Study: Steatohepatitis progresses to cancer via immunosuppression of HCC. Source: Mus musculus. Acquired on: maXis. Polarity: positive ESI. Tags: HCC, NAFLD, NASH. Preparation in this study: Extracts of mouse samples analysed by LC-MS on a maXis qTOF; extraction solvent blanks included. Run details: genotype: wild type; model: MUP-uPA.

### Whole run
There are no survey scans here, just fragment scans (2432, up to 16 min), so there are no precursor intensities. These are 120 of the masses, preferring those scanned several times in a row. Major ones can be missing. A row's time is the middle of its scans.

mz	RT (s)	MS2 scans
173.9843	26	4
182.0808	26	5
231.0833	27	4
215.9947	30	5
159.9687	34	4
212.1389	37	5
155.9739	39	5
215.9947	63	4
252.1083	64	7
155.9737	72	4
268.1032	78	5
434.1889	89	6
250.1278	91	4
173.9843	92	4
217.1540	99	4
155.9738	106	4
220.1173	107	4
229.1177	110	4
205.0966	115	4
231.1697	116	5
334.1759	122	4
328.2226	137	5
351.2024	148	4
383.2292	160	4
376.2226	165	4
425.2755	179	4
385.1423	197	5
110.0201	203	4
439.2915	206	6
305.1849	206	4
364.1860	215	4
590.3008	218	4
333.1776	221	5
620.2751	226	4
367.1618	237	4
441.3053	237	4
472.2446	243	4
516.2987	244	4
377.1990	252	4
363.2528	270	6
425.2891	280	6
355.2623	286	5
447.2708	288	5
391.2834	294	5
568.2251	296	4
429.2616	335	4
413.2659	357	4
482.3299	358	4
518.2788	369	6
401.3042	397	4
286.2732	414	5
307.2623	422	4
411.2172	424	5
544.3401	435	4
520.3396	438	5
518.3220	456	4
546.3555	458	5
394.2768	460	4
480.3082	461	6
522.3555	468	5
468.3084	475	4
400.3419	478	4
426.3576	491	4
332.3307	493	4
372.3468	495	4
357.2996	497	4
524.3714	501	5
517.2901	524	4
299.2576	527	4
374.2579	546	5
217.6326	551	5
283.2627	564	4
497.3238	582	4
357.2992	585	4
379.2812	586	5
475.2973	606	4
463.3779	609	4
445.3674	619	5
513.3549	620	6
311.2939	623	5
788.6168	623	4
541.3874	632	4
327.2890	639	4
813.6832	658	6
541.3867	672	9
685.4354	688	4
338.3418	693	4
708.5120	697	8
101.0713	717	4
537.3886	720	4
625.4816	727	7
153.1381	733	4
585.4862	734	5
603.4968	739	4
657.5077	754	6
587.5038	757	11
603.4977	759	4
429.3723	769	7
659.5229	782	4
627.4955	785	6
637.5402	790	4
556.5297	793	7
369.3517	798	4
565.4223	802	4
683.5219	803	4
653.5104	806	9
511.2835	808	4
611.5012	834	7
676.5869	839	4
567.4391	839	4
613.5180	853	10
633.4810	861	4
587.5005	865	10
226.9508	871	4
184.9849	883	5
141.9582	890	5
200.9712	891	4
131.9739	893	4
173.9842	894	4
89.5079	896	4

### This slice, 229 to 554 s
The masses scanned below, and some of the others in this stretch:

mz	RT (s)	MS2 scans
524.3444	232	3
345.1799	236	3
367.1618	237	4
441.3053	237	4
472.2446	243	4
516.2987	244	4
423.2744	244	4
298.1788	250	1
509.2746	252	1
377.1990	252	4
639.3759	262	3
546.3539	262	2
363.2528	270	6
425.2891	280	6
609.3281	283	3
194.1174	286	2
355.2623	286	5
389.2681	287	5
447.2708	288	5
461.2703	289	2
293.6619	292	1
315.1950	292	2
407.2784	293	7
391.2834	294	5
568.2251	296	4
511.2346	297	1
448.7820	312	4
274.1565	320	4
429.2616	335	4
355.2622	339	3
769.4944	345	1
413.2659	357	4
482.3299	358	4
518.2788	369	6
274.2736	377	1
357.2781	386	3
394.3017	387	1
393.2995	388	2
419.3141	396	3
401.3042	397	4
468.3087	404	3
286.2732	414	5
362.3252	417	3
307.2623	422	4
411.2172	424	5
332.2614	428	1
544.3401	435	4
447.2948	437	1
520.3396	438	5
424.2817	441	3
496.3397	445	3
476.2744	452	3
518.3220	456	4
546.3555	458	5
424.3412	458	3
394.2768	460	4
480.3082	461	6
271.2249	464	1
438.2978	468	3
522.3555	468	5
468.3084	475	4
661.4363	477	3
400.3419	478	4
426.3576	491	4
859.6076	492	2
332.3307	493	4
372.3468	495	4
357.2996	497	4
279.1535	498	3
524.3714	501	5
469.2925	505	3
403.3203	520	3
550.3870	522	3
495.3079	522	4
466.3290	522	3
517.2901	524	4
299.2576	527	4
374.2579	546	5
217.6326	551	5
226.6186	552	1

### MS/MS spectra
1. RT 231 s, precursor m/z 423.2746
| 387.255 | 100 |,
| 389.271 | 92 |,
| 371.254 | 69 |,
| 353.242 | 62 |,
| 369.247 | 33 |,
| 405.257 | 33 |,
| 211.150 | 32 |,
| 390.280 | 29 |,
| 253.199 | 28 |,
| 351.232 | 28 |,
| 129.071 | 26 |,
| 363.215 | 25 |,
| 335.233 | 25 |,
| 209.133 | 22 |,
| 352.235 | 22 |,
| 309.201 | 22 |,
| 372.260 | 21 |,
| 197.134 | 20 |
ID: Ion formula C24H39O6+; adduct and structure open. This scan alone may not settle the call.

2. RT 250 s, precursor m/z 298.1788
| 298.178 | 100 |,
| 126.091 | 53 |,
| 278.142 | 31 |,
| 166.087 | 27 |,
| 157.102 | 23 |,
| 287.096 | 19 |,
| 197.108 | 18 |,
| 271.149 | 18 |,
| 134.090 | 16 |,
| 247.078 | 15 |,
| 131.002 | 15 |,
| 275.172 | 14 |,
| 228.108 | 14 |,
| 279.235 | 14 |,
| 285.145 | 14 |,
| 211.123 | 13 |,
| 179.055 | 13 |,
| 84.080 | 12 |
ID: Ion formula probably C19H24NO2+. This scan alone may not settle the call. Some main peaks are unassigned, so the spectrum may be mixed.

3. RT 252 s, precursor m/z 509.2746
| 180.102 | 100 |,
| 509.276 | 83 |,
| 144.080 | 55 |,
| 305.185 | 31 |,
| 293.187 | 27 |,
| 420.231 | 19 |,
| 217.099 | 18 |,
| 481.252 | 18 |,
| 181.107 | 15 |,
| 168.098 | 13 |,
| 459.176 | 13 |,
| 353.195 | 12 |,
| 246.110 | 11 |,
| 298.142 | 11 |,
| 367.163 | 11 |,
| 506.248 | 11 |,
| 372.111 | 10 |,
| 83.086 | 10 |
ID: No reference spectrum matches. Formula: undetermined. Fragments with one fitting formula: 144.080 C10H10N+, 83.086 C6H11+.

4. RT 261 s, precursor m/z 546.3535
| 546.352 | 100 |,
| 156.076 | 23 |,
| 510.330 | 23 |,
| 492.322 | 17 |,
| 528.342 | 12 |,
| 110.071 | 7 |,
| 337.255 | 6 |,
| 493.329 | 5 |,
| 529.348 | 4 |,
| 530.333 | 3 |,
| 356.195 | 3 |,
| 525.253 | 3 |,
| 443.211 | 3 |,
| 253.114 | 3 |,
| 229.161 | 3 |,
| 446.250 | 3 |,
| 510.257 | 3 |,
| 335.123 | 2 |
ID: [M+H]+ of C30H47N3O6: His-CA, CC(CCC(=O)NC(Cc1cnc[nH]1)C(=O)O)C1CCC2C3C(O)CC4CC(O)CCC4(C)C3CC(O)C12C, or an isomer much like it. Confidence 0.92. Likely class: Steroids and steroid derivatives.
Peaks: 546.352 C30H48N3O6+ precursor | 530.333 C30H46N2O6+• | 528.342 C30H46N3O5+ (loss of H2O) | 493.329 C27H45N2O6+ (loss of C3H3N) | 492.322 C30H42N3O3+ (loss of 3 H2O) | 356.195 C17H28N2O6+• | 337.255 C24H33O+ | 335.123 C16H19N2O6+ | 156.076 C6H10N3O2+ | 110.071 C5H8N3+
Chance of each structure for C30H47N3O6 [M+H]+: His-CA, CC(CCC(=O)NC(Cc1cnc[nH]1)C(=O)O)C1CCC2C3C(O)CC4CC(O)CCC4(C)C3CC(O)C12C 0.49 | something else 0.51

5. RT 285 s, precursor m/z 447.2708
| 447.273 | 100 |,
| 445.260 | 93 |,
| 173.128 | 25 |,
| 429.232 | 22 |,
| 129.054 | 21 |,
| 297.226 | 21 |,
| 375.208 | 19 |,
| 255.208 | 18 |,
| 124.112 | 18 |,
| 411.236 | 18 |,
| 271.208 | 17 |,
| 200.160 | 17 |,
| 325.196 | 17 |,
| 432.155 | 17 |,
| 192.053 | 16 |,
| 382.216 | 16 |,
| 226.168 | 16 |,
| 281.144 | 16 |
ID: Ion formula probably C24H40NaO6+. This scan alone may not settle the call.

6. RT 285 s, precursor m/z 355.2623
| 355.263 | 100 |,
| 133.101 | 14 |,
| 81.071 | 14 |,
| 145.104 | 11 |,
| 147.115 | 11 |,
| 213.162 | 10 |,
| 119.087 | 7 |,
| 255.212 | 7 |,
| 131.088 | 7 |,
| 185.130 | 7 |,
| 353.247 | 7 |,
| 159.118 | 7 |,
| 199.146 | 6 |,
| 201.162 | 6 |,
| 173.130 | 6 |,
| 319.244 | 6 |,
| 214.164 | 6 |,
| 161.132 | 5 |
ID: Ion formula C24H35O2+; adduct and structure open.

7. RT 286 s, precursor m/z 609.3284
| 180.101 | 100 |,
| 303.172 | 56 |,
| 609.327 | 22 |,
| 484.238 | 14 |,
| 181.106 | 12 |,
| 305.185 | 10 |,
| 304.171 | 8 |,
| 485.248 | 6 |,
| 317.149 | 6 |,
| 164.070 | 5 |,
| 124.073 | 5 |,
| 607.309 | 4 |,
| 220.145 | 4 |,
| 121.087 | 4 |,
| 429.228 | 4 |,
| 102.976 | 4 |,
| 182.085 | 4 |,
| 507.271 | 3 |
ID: Ion C33H45N4O7+, likely [M+H]+ of C33H44N4O7; structure open. Confidence 0.82. Likely class: Tetrapyrroles and derivatives.
Peaks: 609.327 C33H45N4O7+ precursor | 484.238 C30H32N2O4+• | 317.149 C17H21N2O4+ | 305.185 C17H25N2O3+ | 304.171 C21H22NO+ | 303.172 C17H23N2O3+ | 220.145 C12H18N3O+ | 180.101 C8H12N4O+• | 164.070 C9H10NO2+

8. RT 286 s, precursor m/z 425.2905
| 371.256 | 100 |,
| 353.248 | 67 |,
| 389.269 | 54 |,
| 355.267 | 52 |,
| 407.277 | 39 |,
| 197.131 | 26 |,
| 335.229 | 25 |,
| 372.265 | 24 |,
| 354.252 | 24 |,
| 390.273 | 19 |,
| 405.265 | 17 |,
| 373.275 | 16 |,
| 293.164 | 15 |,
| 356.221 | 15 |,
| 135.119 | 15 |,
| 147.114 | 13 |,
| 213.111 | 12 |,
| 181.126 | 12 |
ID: Ion C24H41O6+, likely [M+H]+ of C24H40O6; structure open. Confidence 0.80. Likely class: Steroids and steroid derivatives.
Peaks: 407.277 C24H39O5+ (loss of H2O) | 389.269 C24H37O4+ (loss of 2 H2O) | 372.265 C24H36O3+• | 371.256 C24H35O3+ (loss of 3 H2O) | 356.221 C19H32O6+• | 353.248 C24H33O2+ | 197.131 C15H17+

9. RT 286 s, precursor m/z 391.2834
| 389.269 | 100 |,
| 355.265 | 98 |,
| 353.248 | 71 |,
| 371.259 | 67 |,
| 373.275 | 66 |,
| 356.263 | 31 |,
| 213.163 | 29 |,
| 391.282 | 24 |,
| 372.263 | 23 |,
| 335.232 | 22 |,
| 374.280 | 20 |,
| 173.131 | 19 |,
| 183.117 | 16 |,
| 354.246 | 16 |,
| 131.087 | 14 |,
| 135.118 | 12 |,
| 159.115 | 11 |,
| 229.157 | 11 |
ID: Ion formula C24H39O4+; adduct and structure open.

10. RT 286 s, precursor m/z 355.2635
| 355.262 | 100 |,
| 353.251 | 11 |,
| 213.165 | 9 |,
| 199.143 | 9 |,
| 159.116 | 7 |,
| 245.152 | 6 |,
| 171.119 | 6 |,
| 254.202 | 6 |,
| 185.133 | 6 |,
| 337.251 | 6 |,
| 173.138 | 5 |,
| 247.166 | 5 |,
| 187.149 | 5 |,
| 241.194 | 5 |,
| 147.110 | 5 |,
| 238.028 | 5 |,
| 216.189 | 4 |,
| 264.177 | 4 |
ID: Ion formula C24H35O2+; adduct and structure open. This scan alone may not settle the call.

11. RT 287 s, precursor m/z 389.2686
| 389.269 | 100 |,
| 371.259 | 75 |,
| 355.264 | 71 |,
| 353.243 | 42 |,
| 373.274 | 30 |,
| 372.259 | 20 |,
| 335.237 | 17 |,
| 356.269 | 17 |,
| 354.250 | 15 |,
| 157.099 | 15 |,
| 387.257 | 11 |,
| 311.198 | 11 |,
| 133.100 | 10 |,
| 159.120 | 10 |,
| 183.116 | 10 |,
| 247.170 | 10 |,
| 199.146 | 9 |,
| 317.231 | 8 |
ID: Ion formula C24H37O4+; adduct and structure open. This scan alone may not settle the call.

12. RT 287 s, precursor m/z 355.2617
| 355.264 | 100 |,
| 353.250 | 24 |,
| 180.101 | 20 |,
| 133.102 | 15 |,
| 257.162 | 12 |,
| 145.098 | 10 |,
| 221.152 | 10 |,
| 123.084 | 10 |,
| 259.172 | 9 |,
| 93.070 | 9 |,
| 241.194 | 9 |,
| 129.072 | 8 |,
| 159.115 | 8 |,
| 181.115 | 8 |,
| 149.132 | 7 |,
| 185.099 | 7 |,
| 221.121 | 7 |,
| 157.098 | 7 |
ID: Ion formula probably C24H35O2+. This scan alone may not settle the call.

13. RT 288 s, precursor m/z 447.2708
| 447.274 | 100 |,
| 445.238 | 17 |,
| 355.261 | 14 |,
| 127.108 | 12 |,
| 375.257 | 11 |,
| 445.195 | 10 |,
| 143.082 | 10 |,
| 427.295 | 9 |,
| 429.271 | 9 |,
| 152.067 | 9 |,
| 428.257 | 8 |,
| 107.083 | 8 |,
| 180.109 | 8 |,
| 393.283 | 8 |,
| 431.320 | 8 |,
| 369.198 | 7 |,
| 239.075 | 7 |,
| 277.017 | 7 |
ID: Ion formula probably C24H40NaO6+. This scan alone may not settle the call.

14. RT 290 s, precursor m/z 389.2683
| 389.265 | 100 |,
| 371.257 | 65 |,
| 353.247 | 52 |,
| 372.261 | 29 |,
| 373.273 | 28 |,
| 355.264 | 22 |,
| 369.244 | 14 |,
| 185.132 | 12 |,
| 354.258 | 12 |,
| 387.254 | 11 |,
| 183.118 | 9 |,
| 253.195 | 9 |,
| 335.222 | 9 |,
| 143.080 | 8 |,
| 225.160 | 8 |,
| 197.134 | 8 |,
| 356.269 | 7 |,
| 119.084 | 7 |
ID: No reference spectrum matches. Formula: undetermined. Precursor loses 2 H2O to 353.247.

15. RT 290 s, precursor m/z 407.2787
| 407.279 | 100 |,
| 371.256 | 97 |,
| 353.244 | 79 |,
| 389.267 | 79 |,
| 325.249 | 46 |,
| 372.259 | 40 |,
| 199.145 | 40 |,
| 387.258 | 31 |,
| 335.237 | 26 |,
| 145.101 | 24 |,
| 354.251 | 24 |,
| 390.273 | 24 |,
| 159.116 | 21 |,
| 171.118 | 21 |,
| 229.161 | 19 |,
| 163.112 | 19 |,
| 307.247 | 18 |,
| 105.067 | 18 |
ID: Ion formula C24H39O5+; adduct and structure open. This scan alone may not settle the call.

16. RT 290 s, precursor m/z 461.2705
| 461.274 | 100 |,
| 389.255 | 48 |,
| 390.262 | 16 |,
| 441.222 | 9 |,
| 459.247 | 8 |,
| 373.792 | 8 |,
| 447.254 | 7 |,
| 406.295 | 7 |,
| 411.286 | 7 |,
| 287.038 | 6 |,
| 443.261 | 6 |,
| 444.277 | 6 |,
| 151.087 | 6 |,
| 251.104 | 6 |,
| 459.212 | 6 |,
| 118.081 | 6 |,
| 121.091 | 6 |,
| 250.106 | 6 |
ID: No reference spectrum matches. Formula: undetermined. Precursor loses H2O to 443.261. Fragments with one fitting formula: 151.087 C8H11N2O+.

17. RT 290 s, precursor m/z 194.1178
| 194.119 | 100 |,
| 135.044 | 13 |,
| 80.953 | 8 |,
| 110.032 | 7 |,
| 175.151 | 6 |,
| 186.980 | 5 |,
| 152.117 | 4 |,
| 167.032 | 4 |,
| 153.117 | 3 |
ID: Ion formula probably C11H16NO2+.

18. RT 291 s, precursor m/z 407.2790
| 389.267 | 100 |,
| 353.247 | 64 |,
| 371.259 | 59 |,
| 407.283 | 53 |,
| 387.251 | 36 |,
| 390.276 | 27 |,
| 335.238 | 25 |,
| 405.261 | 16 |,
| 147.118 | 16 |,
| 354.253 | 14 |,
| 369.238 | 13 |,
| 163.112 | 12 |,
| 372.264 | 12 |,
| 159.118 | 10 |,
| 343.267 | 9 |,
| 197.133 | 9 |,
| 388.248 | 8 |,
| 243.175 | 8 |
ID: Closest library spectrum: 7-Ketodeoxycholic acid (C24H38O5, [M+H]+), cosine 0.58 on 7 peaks; too weak to name it. Candidate ion formulas, none certain: C24H39O5+, score 0.95. If C24H39O5+: fragments: 389.267 C24H37O4+, 371.259 C24H35O3+, 353.247 C24H33O2+, 335.238 C24H31O+, 243.175 C17H23O+, 197.133 C15H17+, 163.112 C11H15O+, 159.118 C12H15+. Precursor loses 2 H2O to 371.259, 3 H2O to 353.247.

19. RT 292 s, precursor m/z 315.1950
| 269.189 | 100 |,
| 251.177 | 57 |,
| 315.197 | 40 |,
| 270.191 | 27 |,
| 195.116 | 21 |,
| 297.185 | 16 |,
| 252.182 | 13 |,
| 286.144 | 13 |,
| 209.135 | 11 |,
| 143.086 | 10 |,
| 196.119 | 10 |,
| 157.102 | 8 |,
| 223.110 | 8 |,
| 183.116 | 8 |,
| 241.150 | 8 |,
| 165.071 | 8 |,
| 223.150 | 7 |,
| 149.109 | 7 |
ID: Ion C20H27O3+, likely [M+H]+ of C20H26O3; structure open.

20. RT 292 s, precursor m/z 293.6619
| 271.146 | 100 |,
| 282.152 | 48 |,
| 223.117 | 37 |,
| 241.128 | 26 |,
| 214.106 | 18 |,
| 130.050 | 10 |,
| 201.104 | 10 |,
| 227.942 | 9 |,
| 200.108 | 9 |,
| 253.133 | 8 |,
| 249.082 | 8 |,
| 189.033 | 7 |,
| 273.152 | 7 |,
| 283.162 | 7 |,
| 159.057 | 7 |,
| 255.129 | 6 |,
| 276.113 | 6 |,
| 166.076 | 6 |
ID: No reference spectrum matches. Formula: undetermined.

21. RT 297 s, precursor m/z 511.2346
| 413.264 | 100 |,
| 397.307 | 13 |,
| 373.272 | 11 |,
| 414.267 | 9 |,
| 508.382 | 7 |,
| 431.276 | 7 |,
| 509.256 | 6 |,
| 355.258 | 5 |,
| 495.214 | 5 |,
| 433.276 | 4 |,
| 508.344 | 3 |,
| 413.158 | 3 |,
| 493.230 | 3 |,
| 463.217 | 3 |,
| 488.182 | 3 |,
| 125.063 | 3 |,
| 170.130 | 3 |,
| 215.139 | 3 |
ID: Ion C24H40NaO8S+, likely [M+Na]+ of C24H40O8S; structure open.

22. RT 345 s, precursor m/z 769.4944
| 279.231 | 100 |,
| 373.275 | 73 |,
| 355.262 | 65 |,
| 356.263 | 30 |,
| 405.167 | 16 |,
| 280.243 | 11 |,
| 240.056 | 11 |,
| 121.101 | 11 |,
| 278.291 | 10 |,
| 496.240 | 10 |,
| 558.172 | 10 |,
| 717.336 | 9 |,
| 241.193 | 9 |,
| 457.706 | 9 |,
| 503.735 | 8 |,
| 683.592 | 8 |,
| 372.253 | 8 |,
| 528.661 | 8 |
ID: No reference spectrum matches. Formula: undetermined. Fragments with one fitting formula: 121.101 C9H13+.

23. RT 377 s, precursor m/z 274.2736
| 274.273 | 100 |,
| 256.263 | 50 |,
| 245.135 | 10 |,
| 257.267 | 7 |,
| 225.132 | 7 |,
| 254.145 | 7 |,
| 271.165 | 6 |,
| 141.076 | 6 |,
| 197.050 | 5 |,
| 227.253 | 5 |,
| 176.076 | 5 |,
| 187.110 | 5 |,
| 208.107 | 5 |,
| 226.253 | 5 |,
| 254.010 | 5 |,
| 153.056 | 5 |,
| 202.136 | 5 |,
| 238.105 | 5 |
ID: Ion formula C16H36NO2+; adduct and structure open. Confidence 0.98.
Peaks: 274.273 C16H36NO2+ precursor | 256.263 C16H34NO+ (loss of H2O) | 226.253 C15H32N+ (loss of CH4O2)

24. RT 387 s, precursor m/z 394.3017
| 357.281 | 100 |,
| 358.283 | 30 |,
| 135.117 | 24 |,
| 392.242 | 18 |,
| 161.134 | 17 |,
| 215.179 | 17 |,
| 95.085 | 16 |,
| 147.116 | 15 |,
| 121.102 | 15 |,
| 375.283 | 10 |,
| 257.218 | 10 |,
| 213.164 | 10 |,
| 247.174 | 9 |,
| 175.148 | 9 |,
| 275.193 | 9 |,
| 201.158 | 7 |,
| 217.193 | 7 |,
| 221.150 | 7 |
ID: Ion formula probably C24H41O4+. The selected precursor is its M+1 isotope peak. Confidence 0.57.

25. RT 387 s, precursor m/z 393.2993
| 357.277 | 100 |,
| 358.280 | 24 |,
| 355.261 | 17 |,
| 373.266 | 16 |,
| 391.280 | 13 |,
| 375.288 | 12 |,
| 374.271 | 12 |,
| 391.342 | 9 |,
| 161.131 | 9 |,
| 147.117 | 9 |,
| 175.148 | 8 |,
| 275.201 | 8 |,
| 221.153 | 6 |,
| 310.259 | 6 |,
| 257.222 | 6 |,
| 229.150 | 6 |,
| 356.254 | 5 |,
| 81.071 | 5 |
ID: Ion formula C24H41O4+; adduct and structure open. Confidence 1.00. Likely class: Steroids and steroid derivatives.
Peaks: 375.288 C24H39O3+ (loss of H2O) | 357.277 C24H37O2+ (loss of 2 H2O) | 275.201 C18H27O2+ | 221.153 C14H21O2+ | 175.148 C13H19+ | 147.117 C11H15+
Chance of each structure for C24H40O4 [M+H]+: Hyodeoxycholic acid, CC(CCC(=O)O)C1CCC2C3CC(O)C4CC(O)CCC4(C)C3CCC12C 0.11 | Deoxycholic acid, CC(CCC(=O)O)C1CCC2C3CCC4CC(O)CCC4(C)C3CC(O)C12C 0.06 | something else 0.83

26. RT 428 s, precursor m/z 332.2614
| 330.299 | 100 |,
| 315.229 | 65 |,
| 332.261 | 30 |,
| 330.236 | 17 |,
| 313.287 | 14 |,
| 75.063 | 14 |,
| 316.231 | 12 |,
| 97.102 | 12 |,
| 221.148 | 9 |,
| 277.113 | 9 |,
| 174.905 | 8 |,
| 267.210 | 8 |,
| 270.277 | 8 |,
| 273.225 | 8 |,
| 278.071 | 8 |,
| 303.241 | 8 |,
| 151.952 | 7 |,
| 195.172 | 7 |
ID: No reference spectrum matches. Formula: undetermined. Fragments with one fitting formula: 97.102 C7H13+.

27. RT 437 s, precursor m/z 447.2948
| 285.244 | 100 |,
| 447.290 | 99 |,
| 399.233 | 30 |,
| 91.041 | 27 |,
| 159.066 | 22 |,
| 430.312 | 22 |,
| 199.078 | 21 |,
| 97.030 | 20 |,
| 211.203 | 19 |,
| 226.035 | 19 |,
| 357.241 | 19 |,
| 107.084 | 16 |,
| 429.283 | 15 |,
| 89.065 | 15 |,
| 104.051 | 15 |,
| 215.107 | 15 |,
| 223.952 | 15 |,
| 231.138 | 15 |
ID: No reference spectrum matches. Formula: undetermined. Precursor loses C6H10O5 to 285.244.

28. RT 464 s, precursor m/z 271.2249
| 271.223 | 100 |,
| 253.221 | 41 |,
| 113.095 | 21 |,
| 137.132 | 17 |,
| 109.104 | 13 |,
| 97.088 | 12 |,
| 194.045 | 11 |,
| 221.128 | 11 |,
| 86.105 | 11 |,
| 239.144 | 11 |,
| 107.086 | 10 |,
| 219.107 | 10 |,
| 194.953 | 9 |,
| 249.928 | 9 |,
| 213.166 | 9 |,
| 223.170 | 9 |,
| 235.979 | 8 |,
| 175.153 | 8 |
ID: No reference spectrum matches. Formula: undetermined. Fragments with one fitting formula: 137.132 C10H17+.

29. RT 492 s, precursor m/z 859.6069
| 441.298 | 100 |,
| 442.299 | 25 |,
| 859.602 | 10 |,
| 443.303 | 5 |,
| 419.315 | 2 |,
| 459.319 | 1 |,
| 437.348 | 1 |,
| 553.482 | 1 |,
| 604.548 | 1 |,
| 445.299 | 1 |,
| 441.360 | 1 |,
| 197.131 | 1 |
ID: Ion formula C52H84NaO8+; adduct and structure open. Confidence 0.99. Likely class: Benzene and substituted derivatives.

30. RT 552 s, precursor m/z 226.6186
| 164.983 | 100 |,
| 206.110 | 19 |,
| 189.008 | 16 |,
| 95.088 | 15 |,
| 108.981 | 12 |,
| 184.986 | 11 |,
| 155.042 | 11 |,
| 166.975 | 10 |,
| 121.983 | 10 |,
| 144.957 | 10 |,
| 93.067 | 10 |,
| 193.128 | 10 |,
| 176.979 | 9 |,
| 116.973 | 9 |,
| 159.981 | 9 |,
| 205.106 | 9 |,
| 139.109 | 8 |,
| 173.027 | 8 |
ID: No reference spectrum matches. Formula: undetermined.

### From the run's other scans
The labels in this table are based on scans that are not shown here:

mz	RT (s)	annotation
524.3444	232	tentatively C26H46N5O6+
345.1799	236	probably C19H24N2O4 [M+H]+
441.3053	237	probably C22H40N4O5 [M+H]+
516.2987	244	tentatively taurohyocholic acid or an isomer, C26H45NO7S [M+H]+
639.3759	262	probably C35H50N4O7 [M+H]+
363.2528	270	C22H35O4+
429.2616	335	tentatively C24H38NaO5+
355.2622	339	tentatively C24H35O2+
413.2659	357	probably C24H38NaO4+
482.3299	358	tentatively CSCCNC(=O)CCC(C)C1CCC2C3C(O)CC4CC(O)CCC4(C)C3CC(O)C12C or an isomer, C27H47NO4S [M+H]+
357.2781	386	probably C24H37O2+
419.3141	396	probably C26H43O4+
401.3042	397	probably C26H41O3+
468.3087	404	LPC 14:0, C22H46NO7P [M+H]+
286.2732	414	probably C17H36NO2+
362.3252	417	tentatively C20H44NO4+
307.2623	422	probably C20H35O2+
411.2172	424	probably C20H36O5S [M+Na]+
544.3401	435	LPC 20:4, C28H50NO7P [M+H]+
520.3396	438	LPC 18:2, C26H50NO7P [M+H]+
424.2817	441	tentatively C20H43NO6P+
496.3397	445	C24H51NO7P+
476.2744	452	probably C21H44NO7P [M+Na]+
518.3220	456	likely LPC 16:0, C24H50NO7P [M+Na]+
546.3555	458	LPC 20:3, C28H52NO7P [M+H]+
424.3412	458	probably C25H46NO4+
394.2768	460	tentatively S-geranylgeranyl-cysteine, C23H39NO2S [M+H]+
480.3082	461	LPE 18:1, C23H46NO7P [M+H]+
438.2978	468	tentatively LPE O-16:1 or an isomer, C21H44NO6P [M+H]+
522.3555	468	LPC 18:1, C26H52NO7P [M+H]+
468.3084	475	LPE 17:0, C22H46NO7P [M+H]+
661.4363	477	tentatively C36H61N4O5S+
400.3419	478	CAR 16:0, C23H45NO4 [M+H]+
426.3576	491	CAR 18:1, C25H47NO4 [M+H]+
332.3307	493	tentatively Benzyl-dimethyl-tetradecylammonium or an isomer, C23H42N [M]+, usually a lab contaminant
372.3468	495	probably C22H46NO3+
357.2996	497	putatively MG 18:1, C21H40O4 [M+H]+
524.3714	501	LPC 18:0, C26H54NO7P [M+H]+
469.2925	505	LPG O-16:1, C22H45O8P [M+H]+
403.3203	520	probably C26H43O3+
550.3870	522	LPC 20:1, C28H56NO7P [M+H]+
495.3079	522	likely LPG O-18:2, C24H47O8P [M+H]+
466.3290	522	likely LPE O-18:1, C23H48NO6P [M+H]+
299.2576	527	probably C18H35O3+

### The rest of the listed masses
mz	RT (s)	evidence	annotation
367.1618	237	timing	probably [M+Na]+ of the molecule that gives 345.1799 (C19H24N2O4)
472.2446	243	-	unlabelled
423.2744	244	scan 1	probably C24H39O6+
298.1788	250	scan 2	tentatively C19H24NO2+ (the spectrum may be mixed)
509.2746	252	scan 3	unlabelled
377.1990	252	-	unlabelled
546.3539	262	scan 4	His-CA or an isomer, C30H47N3O6 [M+H]+
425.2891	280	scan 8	probably C24H40O6 [M+H]+
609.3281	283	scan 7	probably C33H44N4O7 [M+H]+
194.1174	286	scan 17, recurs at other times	tentatively C11H16NO2+ (perhaps background, or a peak's tail)
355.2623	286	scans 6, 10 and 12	probably C24H35O2+
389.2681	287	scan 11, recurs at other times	probably C24H37O4+ (perhaps background, or a peak's tail)
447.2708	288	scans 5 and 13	tentatively C24H40NaO6+
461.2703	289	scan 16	unlabelled
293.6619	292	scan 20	unlabelled
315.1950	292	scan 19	probably C20H26O3 [M+H]+
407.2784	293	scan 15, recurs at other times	probably C24H39O5+ (perhaps background, or a peak's tail)
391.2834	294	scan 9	probably C24H39O4+
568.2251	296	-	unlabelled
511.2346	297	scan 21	probably C24H40O8S [M+Na]+
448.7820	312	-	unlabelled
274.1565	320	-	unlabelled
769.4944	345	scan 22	unlabelled
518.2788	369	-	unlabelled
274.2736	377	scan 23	C16H36NO2+
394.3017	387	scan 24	perhaps an isotope peak of C24H41O4+
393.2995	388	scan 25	C24H41O4+
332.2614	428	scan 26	unlabelled
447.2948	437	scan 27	unlabelled
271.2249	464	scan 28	unlabelled
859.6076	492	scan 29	C52H84NaO8+
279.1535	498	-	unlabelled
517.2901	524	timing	probably [M+Na]+ of the molecule that gives 495.3079 (likely LPG O-18:2)
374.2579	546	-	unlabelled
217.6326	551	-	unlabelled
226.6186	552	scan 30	unlabelled

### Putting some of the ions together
- At 236 s, 2 masses probably come from one molecule, C19H24N2O4: 345.1799 [M+H]+ and 367.1618 [M+Na]+.
- At 522 s, 2 masses probably come from one molecule, likely LPG O-18:2 (C24H47O8P): 495.3079 [M+H]+ and 517.2901 [M+Na]+.